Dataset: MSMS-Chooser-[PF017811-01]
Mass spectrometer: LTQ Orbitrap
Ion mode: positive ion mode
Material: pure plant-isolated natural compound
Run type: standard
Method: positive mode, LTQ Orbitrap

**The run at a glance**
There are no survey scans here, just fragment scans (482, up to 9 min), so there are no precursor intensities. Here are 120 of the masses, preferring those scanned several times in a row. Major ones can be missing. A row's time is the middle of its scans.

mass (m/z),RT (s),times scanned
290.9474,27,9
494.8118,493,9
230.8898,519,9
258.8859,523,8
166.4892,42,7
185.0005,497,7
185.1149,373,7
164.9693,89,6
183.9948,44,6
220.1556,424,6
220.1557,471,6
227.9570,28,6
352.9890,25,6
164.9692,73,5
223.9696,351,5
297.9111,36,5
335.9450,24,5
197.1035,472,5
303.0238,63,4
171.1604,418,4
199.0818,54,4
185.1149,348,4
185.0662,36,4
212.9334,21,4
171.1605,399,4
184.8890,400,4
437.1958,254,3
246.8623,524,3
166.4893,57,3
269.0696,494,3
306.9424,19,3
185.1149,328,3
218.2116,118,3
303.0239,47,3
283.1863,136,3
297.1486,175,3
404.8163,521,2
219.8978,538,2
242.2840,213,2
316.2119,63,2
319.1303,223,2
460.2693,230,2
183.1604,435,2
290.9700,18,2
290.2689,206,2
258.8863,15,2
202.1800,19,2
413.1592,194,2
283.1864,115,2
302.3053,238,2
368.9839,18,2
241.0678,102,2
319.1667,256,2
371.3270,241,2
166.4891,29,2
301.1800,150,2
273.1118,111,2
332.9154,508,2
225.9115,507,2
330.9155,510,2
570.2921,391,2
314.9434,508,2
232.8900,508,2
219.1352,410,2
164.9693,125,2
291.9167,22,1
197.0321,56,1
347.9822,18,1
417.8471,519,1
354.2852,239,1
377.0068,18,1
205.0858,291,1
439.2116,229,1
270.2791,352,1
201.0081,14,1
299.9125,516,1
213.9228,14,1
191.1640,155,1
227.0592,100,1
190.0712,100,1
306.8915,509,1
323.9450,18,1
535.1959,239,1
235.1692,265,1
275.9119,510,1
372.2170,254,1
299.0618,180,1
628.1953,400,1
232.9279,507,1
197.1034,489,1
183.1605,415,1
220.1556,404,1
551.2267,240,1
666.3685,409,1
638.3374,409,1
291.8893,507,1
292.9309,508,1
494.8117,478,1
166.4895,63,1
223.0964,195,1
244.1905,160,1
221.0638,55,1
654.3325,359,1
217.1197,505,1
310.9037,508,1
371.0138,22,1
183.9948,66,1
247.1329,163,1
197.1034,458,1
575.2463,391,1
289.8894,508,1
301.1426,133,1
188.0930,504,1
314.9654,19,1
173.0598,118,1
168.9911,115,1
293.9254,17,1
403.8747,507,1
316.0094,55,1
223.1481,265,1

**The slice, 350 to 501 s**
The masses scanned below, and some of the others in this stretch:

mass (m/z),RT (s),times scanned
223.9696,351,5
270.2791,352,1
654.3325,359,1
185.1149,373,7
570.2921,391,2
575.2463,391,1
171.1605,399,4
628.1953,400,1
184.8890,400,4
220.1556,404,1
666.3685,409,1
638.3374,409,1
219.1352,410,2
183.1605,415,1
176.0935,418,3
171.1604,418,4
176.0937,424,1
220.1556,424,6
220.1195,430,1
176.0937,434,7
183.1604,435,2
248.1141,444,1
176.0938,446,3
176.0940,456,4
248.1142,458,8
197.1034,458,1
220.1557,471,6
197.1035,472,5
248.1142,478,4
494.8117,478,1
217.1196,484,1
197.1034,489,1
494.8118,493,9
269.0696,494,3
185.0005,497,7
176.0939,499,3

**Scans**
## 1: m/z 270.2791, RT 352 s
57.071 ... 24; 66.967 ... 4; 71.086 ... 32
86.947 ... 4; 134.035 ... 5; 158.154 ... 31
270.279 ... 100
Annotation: Likely formula C17H35NO ([M+H]+, ion C17H36NO+). Estimated probability 0.97.
Peak formulas, by exact mass: m/z 57.071 C4H9+ | m/z 71.086 C5H11+ | m/z 158.154 C9H20NO+ | m/z 270.279 C17H36NO+ precursor
Possible structures for C17H35NO [M+H]+ (probability): N,N-bis(2-ethylhexyl)formamide, CCCCC(CC)CN(C=O)CC(CC)CCCC 0.28 | N,N-dioctylformamide, CCCCCCCCN(C=O)CCCCCCCC 0.06 | N-octylnonanamide, CCCCCCCCNC(=O)CCCCCCCC 0.04 | not listed 0.62

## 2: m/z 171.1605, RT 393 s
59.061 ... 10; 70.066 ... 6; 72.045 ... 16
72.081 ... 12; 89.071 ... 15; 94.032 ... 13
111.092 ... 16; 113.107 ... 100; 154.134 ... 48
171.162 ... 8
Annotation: Likely formula C8H18N4 ([M+H]+, ion C8H19N4+). Estimated probability 0.84.
Peak formulas, by exact mass: m/z 59.061 C2H7N2+ | m/z 70.066 C4H8N+ | m/z 72.081 C4H10N+ | m/z 111.092 C6H11N2+ | m/z 113.107 C6H13N2+ | m/z 154.134 C8H16N3+ | m/z 171.162 C8H19N4+ precursor

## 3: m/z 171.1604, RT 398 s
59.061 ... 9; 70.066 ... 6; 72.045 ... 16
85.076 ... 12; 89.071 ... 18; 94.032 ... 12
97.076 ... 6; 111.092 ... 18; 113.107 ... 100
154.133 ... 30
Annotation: Likely formula C8H18N4 ([M+H]+, ion C8H19N4+). Estimated probability 0.85.
Peak formulas, by exact mass: m/z 59.061 C2H7N2+ | m/z 70.066 C4H8N+ | m/z 85.076 C4H9N2+ | m/z 97.076 C5H9N2+ | m/z 111.092 C6H11N2+ | m/z 113.107 C6H13N2+ | m/z 154.133 C8H16N3+

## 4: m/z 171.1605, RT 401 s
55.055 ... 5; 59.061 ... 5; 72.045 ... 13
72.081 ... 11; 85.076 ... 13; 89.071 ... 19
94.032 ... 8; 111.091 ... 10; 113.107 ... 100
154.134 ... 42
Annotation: Likely formula C8H18N4 ([M+H]+, ion C8H19N4+). Estimated probability 0.84.
Peak formulas, by exact mass: m/z 55.055 C4H7+ | m/z 59.061 C2H7N2+ | m/z 72.081 C4H10N+ | m/z 85.076 C4H9N2+ | m/z 111.091 C6H11N2+ | m/z 113.107 C6H13N2+ | m/z 154.134 C8H16N3+

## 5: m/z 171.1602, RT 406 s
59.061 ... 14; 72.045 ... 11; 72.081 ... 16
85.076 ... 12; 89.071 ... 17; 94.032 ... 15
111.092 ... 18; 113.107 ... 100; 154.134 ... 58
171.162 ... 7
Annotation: Likely formula C8H18N4 ([M+H]+, ion C8H19N4+). Estimated probability 0.85.
Peak formulas, by exact mass: m/z 59.061 C2H7N2+ | m/z 72.081 C4H10N+ | m/z 85.076 C4H9N2+ | m/z 111.092 C6H11N2+ | m/z 113.107 C6H13N2+ | m/z 154.134 C8H16N3+ | m/z 171.162 C8H19N4+ precursor

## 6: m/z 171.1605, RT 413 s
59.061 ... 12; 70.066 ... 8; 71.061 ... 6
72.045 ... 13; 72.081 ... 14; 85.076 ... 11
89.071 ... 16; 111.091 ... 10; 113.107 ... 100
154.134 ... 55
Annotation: Likely formula C8H18N4 ([M+H]+, ion C8H19N4+). Estimated probability 0.85.
Peak formulas, by exact mass: m/z 59.061 C2H7N2+ | m/z 70.066 C4H8N+ | m/z 71.061 C3H7N2+ | m/z 72.081 C4H10N+ | m/z 85.076 C4H9N2+ | m/z 111.091 C6H11N2+ | m/z 113.107 C6H13N2+ | m/z 154.134 C8H16N3+

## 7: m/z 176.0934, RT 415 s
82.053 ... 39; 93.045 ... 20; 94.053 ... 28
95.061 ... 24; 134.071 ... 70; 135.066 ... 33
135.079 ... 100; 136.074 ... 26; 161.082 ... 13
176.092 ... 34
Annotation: Ion formula C8H10N5+; adduct and structure open. Estimated probability 0.99.
Peak formulas, by exact mass: m/z 93.045 C5H5N2+ | m/z 94.053 C5H6N2+• | m/z 95.061 C5H7N2+ | m/z 134.071 C7H8N3+ | m/z 135.066 C6H7N4+ | m/z 135.079 C7H9N3+• | m/z 136.074 C6H8N4+• | m/z 176.092 C8H10N5+ precursor

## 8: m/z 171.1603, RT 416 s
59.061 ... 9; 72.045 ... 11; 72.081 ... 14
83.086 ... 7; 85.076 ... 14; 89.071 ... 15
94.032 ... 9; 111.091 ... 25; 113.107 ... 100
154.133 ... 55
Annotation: Likely formula C8H18N4 ([M+H]+, ion C8H19N4+). Estimated probability 0.85.
Peak formulas, by exact mass: m/z 59.061 C2H7N2+ | m/z 72.081 C4H10N+ | m/z 83.086 C6H11+ | m/z 85.076 C4H9N2+ | m/z 111.091 C6H11N2+ | m/z 113.107 C6H13N2+ | m/z 154.133 C8H16N3+

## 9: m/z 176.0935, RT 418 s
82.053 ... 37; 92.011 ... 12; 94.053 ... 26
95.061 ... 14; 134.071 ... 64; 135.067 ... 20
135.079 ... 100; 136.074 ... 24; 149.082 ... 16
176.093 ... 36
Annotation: Ion formula C8H10N5+; adduct and structure open. Estimated probability 0.99.
Peak formulas, by exact mass: m/z 94.053 C5H6N2+• | m/z 95.061 C5H7N2+ | m/z 134.071 C7H8N3+ | m/z 135.067 C6H7N4+ | m/z 135.079 C7H9N3+• | m/z 136.074 C6H8N4+• | m/z 149.082 C7H9N4+ | m/z 176.093 C8H10N5+ precursor

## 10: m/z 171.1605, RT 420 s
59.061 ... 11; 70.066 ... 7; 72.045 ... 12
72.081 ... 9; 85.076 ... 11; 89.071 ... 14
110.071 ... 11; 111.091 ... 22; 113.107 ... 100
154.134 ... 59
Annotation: Likely formula C8H18N4 ([M+H]+, ion C8H19N4+). Estimated probability 0.85.
Peak formulas, by exact mass: m/z 59.061 C2H7N2+ | m/z 70.066 C4H8N+ | m/z 72.081 C4H10N+ | m/z 85.076 C4H9N2+ | m/z 111.091 C6H11N2+ | m/z 113.107 C6H13N2+ | m/z 154.134 C8H16N3+

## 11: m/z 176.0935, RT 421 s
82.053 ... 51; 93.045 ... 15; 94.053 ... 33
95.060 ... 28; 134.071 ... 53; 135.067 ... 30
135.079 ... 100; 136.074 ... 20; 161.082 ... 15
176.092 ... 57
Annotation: Ion formula C8H10N5+; adduct and structure open. Estimated probability 0.99.
Peak formulas, by exact mass: m/z 93.045 C5H5N2+ | m/z 94.053 C5H6N2+• | m/z 95.060 C5H7N2+ | m/z 134.071 C7H8N3+ | m/z 135.067 C6H7N4+ | m/z 135.079 C7H9N3+• | m/z 136.074 C6H8N4+• | m/z 176.092 C8H10N5+ precursor

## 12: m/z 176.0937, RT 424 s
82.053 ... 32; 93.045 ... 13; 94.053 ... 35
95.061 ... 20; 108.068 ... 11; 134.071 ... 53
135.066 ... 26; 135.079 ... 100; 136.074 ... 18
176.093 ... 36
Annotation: Ion formula C8H10N5+; adduct and structure open. Estimated probability 0.99.
Peak formulas, by exact mass: m/z 93.045 C5H5N2+ | m/z 94.053 C5H6N2+• | m/z 95.061 C5H7N2+ | m/z 108.068 C6H8N2+• | m/z 134.071 C7H8N3+ | m/z 135.066 C6H7N4+ | m/z 135.079 C7H9N3+• | m/z 136.074 C6H8N4+• | m/z 176.093 C8H10N5+ precursor

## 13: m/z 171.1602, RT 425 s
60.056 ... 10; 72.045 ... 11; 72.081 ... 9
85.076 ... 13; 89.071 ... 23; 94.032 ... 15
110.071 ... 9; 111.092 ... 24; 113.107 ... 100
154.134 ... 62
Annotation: Likely formula C8H18N4 ([M+H]+, ion C8H19N4+). Estimated probability 0.85.
Peak formulas, by exact mass: m/z 72.081 C4H10N+ | m/z 85.076 C4H9N2+ | m/z 111.092 C6H11N2+ | m/z 113.107 C6H13N2+ | m/z 154.134 C8H16N3+

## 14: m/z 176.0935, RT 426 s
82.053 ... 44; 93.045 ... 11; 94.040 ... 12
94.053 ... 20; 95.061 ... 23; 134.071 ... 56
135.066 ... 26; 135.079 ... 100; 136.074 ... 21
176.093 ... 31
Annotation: Ion formula C8H10N5+; adduct and structure open. Estimated probability 0.99.
Peak formulas, by exact mass: m/z 93.045 C5H5N2+ | m/z 94.040 C4H4N3+ | m/z 94.053 C5H6N2+• | m/z 95.061 C5H7N2+ | m/z 134.071 C7H8N3+ | m/z 135.066 C6H7N4+ | m/z 135.079 C7H9N3+• | m/z 136.074 C6H8N4+• | m/z 176.093 C8H10N5+ precursor

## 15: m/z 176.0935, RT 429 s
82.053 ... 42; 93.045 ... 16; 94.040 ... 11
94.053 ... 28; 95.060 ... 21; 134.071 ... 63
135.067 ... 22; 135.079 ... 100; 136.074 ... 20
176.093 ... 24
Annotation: Ion formula C8H10N5+; adduct and structure open. Estimated probability 0.99.
Peak formulas, by exact mass: m/z 93.045 C5H5N2+ | m/z 94.040 C4H4N3+ | m/z 94.053 C5H6N2+• | m/z 95.060 C5H7N2+ | m/z 134.071 C7H8N3+ | m/z 135.067 C6H7N4+ | m/z 135.079 C7H9N3+• | m/z 136.074 C6H8N4+• | m/z 176.093 C8H10N5+ precursor

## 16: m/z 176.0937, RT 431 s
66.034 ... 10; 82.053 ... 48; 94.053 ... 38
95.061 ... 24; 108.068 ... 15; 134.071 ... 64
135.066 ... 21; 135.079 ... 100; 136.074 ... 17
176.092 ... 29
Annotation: Ion formula C8H10N5+; adduct and structure open. Estimated probability 0.99.
Peak formulas, by exact mass: m/z 66.034 C4H4N+ | m/z 94.053 C5H6N2+• | m/z 95.061 C5H7N2+ | m/z 108.068 C6H8N2+• | m/z 134.071 C7H8N3+ | m/z 135.066 C6H7N4+ | m/z 135.079 C7H9N3+• | m/z 176.092 C8H10N5+ precursor

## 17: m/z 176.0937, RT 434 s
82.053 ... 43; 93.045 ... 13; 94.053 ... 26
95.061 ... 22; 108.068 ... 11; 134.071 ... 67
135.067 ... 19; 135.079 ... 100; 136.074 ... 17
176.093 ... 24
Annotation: Ion formula C8H10N5+; adduct and structure open. Estimated probability 0.99.
Peak formulas, by exact mass: m/z 93.045 C5H5N2+ | m/z 94.053 C5H6N2+• | m/z 95.061 C5H7N2+ | m/z 108.068 C6H8N2+• | m/z 134.071 C7H8N3+ | m/z 135.067 C6H7N4+ | m/z 135.079 C7H9N3+• | m/z 176.093 C8H10N5+ precursor

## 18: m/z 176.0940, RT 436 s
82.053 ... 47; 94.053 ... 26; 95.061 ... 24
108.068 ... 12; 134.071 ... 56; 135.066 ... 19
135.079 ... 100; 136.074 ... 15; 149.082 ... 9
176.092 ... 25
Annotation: Ion formula C8H10N5+; adduct and structure open. Estimated probability 0.99.
Peak formulas, by exact mass: m/z 94.053 C5H6N2+• | m/z 95.061 C5H7N2+ | m/z 108.068 C6H8N2+• | m/z 134.071 C7H8N3+ | m/z 135.066 C6H7N4+ | m/z 135.079 C7H9N3+• | m/z 149.082 C7H9N4+ | m/z 176.092 C8H10N5+ precursor

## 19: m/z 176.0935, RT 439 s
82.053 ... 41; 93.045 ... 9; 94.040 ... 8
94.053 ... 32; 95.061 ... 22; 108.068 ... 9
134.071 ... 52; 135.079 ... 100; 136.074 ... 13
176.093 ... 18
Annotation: Ion formula C8H10N5+; adduct and structure open. Estimated probability 0.99.
Peak formulas, by exact mass: m/z 93.045 C5H5N2+ | m/z 94.040 C4H4N3+ | m/z 94.053 C5H6N2+• | m/z 95.061 C5H7N2+ | m/z 134.071 C7H8N3+ | m/z 135.079 C7H9N3+• | m/z 176.093 C8H10N5+ precursor

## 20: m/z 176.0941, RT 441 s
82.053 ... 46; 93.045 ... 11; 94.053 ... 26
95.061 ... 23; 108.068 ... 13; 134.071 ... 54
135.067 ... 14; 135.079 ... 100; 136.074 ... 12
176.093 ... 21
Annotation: Ion formula C8H10N5+; adduct and structure open. Estimated probability 0.99.
Peak formulas, by exact mass: m/z 93.045 C5H5N2+ | m/z 94.053 C5H6N2+• | m/z 95.061 C5H7N2+ | m/z 108.068 C6H8N2+• | m/z 134.071 C7H8N3+ | m/z 135.067 C6H7N4+ | m/z 135.079 C7H9N3+• | m/z 176.093 C8H10N5+ precursor

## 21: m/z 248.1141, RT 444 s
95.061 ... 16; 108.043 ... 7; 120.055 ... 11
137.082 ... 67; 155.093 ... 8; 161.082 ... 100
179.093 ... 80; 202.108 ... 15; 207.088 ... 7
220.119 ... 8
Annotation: Ion formula probably C11H14N5O2+. Estimated probability 0.61.
Peak formulas, by exact mass: m/z 95.061 C5H7N2+ | m/z 120.055 C6H6N3+ | m/z 137.082 C6H9N4+ | m/z 155.093 C6H11N4O+ | m/z 161.082 C8H9N4+ | m/z 179.093 C8H11N4O+ | m/z 202.108 C10H12N5+ | m/z 207.088 C9H11N4O2+ | m/z 220.119 C10H14N5O+

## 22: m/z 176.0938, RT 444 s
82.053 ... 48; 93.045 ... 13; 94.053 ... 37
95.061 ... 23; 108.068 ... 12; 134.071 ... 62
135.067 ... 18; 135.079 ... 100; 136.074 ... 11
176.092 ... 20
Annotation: Ion formula C8H10N5+; adduct and structure open. Estimated probability 0.99.
Peak formulas, by exact mass: m/z 93.045 C5H5N2+ | m/z 94.053 C5H6N2+• | m/z 95.061 C5H7N2+ | m/z 108.068 C6H8N2+• | m/z 134.071 C7H8N3+ | m/z 135.067 C6H7N4+ | m/z 135.079 C7H9N3+• | m/z 176.092 C8H10N5+ precursor

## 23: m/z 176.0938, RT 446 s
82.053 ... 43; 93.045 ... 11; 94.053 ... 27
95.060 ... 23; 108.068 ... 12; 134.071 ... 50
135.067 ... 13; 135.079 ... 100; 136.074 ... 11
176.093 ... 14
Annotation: Ion formula C8H10N5+; adduct and structure open. Estimated probability 0.99.
Peak formulas, by exact mass: m/z 93.045 C5H5N2+ | m/z 94.053 C5H6N2+• | m/z 95.060 C5H7N2+ | m/z 108.068 C6H8N2+• | m/z 134.071 C7H8N3+ | m/z 135.067 C6H7N4+ | m/z 135.079 C7H9N3+• | m/z 136.074 C6H8N4+• | m/z 176.093 C8H10N5+ precursor

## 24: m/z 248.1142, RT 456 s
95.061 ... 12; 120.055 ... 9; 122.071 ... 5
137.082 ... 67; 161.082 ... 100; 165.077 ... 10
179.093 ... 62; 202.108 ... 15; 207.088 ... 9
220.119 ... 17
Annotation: Ion formula probably C11H14N5O2+. Estimated probability 0.61.
Peak formulas, by exact mass: m/z 95.061 C5H7N2+ | m/z 120.055 C6H6N3+ | m/z 122.071 C6H8N3+ | m/z 137.082 C6H9N4+ | m/z 161.082 C8H9N4+ | m/z 165.077 C7H9N4O+ | m/z 179.093 C8H11N4O+ | m/z 202.108 C10H12N5+ | m/z 207.088 C9H11N4O2+ | m/z 220.119 C10H14N5O+

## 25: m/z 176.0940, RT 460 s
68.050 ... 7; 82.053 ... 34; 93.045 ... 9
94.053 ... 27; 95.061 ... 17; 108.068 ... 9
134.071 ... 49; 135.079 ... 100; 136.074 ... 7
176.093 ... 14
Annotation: Ion formula C8H10N5+; adduct and structure open. Estimated probability 0.99.
Peak formulas, by exact mass: m/z 68.050 C4H6N+ | m/z 93.045 C5H5N2+ | m/z 94.053 C5H6N2+• | m/z 95.061 C5H7N2+ | m/z 134.071 C7H8N3+ | m/z 135.079 C7H9N3+• | m/z 176.093 C8H10N5+ precursor

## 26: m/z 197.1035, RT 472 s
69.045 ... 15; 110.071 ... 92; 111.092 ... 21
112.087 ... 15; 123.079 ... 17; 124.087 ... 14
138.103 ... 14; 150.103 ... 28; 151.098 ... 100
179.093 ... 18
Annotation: Ion formula C8H13N4O2+; adduct and structure open. Estimated probability 0.99.
Peak formulas, by exact mass: m/z 69.045 C3H5N2+ | m/z 110.071 C5H8N3+ | m/z 111.092 C6H11N2+ | m/z 112.087 C5H10N3+ | m/z 123.079 C6H9N3+• | m/z 124.087 C6H10N3+ | m/z 138.103 C7H12N3+ | m/z 151.098 C7H11N4+ | m/z 179.093 C8H11N4O+

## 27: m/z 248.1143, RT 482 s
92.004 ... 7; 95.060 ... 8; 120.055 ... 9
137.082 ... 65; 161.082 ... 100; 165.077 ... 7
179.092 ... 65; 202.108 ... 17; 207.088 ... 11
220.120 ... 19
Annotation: Ion formula probably C11H14N5O2+. Estimated probability 0.61.
Peak formulas, by exact mass: m/z 95.060 C5H7N2+ | m/z 120.055 C6H6N3+ | m/z 137.082 C6H9N4+ | m/z 161.082 C8H9N4+ | m/z 165.077 C7H9N4O+ | m/z 179.092 C8H11N4O+ | m/z 202.108 C10H12N5+ | m/z 207.088 C9H11N4O2+ | m/z 220.120 C10H14N5O+

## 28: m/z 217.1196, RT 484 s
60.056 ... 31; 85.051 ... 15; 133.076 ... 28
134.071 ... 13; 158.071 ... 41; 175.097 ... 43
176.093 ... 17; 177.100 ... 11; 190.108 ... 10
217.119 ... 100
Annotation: Ion formula C10H13N6+; adduct and structure open. Estimated probability 1.00.
Peak formulas, by exact mass: m/z 133.076 C8H9N2+ | m/z 134.071 C7H8N3+ | m/z 158.071 C9H8N3+ | m/z 175.097 C9H11N4+ | m/z 176.093 C8H10N5+ | m/z 190.108 C9H12N5+ | m/z 217.119 C10H13N6+ precursor

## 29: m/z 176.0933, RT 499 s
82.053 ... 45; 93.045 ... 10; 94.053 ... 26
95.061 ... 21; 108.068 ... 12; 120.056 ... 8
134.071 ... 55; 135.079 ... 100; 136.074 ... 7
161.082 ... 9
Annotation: Ion formula C8H10N5+; adduct and structure open. Estimated probability 0.99.
Peak formulas, by exact mass: m/z 93.045 C5H5N2+ | m/z 94.053 C5H6N2+• | m/z 95.061 C5H7N2+ | m/z 108.068 C6H8N2+• | m/z 120.056 C6H6N3+ | m/z 134.071 C7H8N3+ | m/z 135.079 C7H9N3+•

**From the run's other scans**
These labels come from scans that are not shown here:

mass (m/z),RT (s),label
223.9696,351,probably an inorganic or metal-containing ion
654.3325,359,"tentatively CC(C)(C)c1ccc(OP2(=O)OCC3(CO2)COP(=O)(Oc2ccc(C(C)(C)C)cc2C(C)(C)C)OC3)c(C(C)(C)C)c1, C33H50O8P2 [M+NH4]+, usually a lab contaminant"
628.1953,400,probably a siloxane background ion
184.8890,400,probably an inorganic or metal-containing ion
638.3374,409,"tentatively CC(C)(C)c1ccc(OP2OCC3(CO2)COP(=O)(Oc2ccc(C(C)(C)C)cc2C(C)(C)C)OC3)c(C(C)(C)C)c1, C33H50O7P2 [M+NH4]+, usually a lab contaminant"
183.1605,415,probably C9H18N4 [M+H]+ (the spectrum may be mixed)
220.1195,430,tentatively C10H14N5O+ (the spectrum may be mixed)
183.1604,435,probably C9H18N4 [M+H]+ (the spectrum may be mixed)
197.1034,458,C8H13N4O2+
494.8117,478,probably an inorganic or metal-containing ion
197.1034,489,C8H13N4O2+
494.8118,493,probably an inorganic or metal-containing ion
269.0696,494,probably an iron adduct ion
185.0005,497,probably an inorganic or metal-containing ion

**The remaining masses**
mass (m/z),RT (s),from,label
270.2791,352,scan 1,probably C17H35NO [M+H]+
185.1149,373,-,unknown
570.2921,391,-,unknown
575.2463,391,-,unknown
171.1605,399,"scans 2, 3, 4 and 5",probably C8H18N4 [M+H]+
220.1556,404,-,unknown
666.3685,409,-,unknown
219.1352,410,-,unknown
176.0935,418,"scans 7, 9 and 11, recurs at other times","C8H10N5+ (perhaps background, or a peak's tail)"
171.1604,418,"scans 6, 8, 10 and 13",probably C8H18N4 [M+H]+
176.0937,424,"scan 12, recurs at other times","C8H10N5+ (perhaps background, or a peak's tail)"
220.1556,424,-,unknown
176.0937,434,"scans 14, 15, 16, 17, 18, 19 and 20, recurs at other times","C8H10N5+ (perhaps background, or a peak's tail)"
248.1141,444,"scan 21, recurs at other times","tentatively C11H14N5O2+ (perhaps background, or a peak's tail)"
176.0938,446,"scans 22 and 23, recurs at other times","C8H10N5+ (perhaps background, or a peak's tail)"
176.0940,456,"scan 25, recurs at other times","C8H10N5+ (perhaps background, or a peak's tail)"
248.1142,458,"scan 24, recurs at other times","tentatively C11H14N5O2+ (perhaps background, or a peak's tail)"
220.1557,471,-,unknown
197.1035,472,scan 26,C8H13N4O2+
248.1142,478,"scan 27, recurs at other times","tentatively C11H14N5O2+ (perhaps background, or a peak's tail)"
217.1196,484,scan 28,C10H13N6+
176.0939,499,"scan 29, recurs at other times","C8H10N5+ (perhaps background, or a peak's tail)"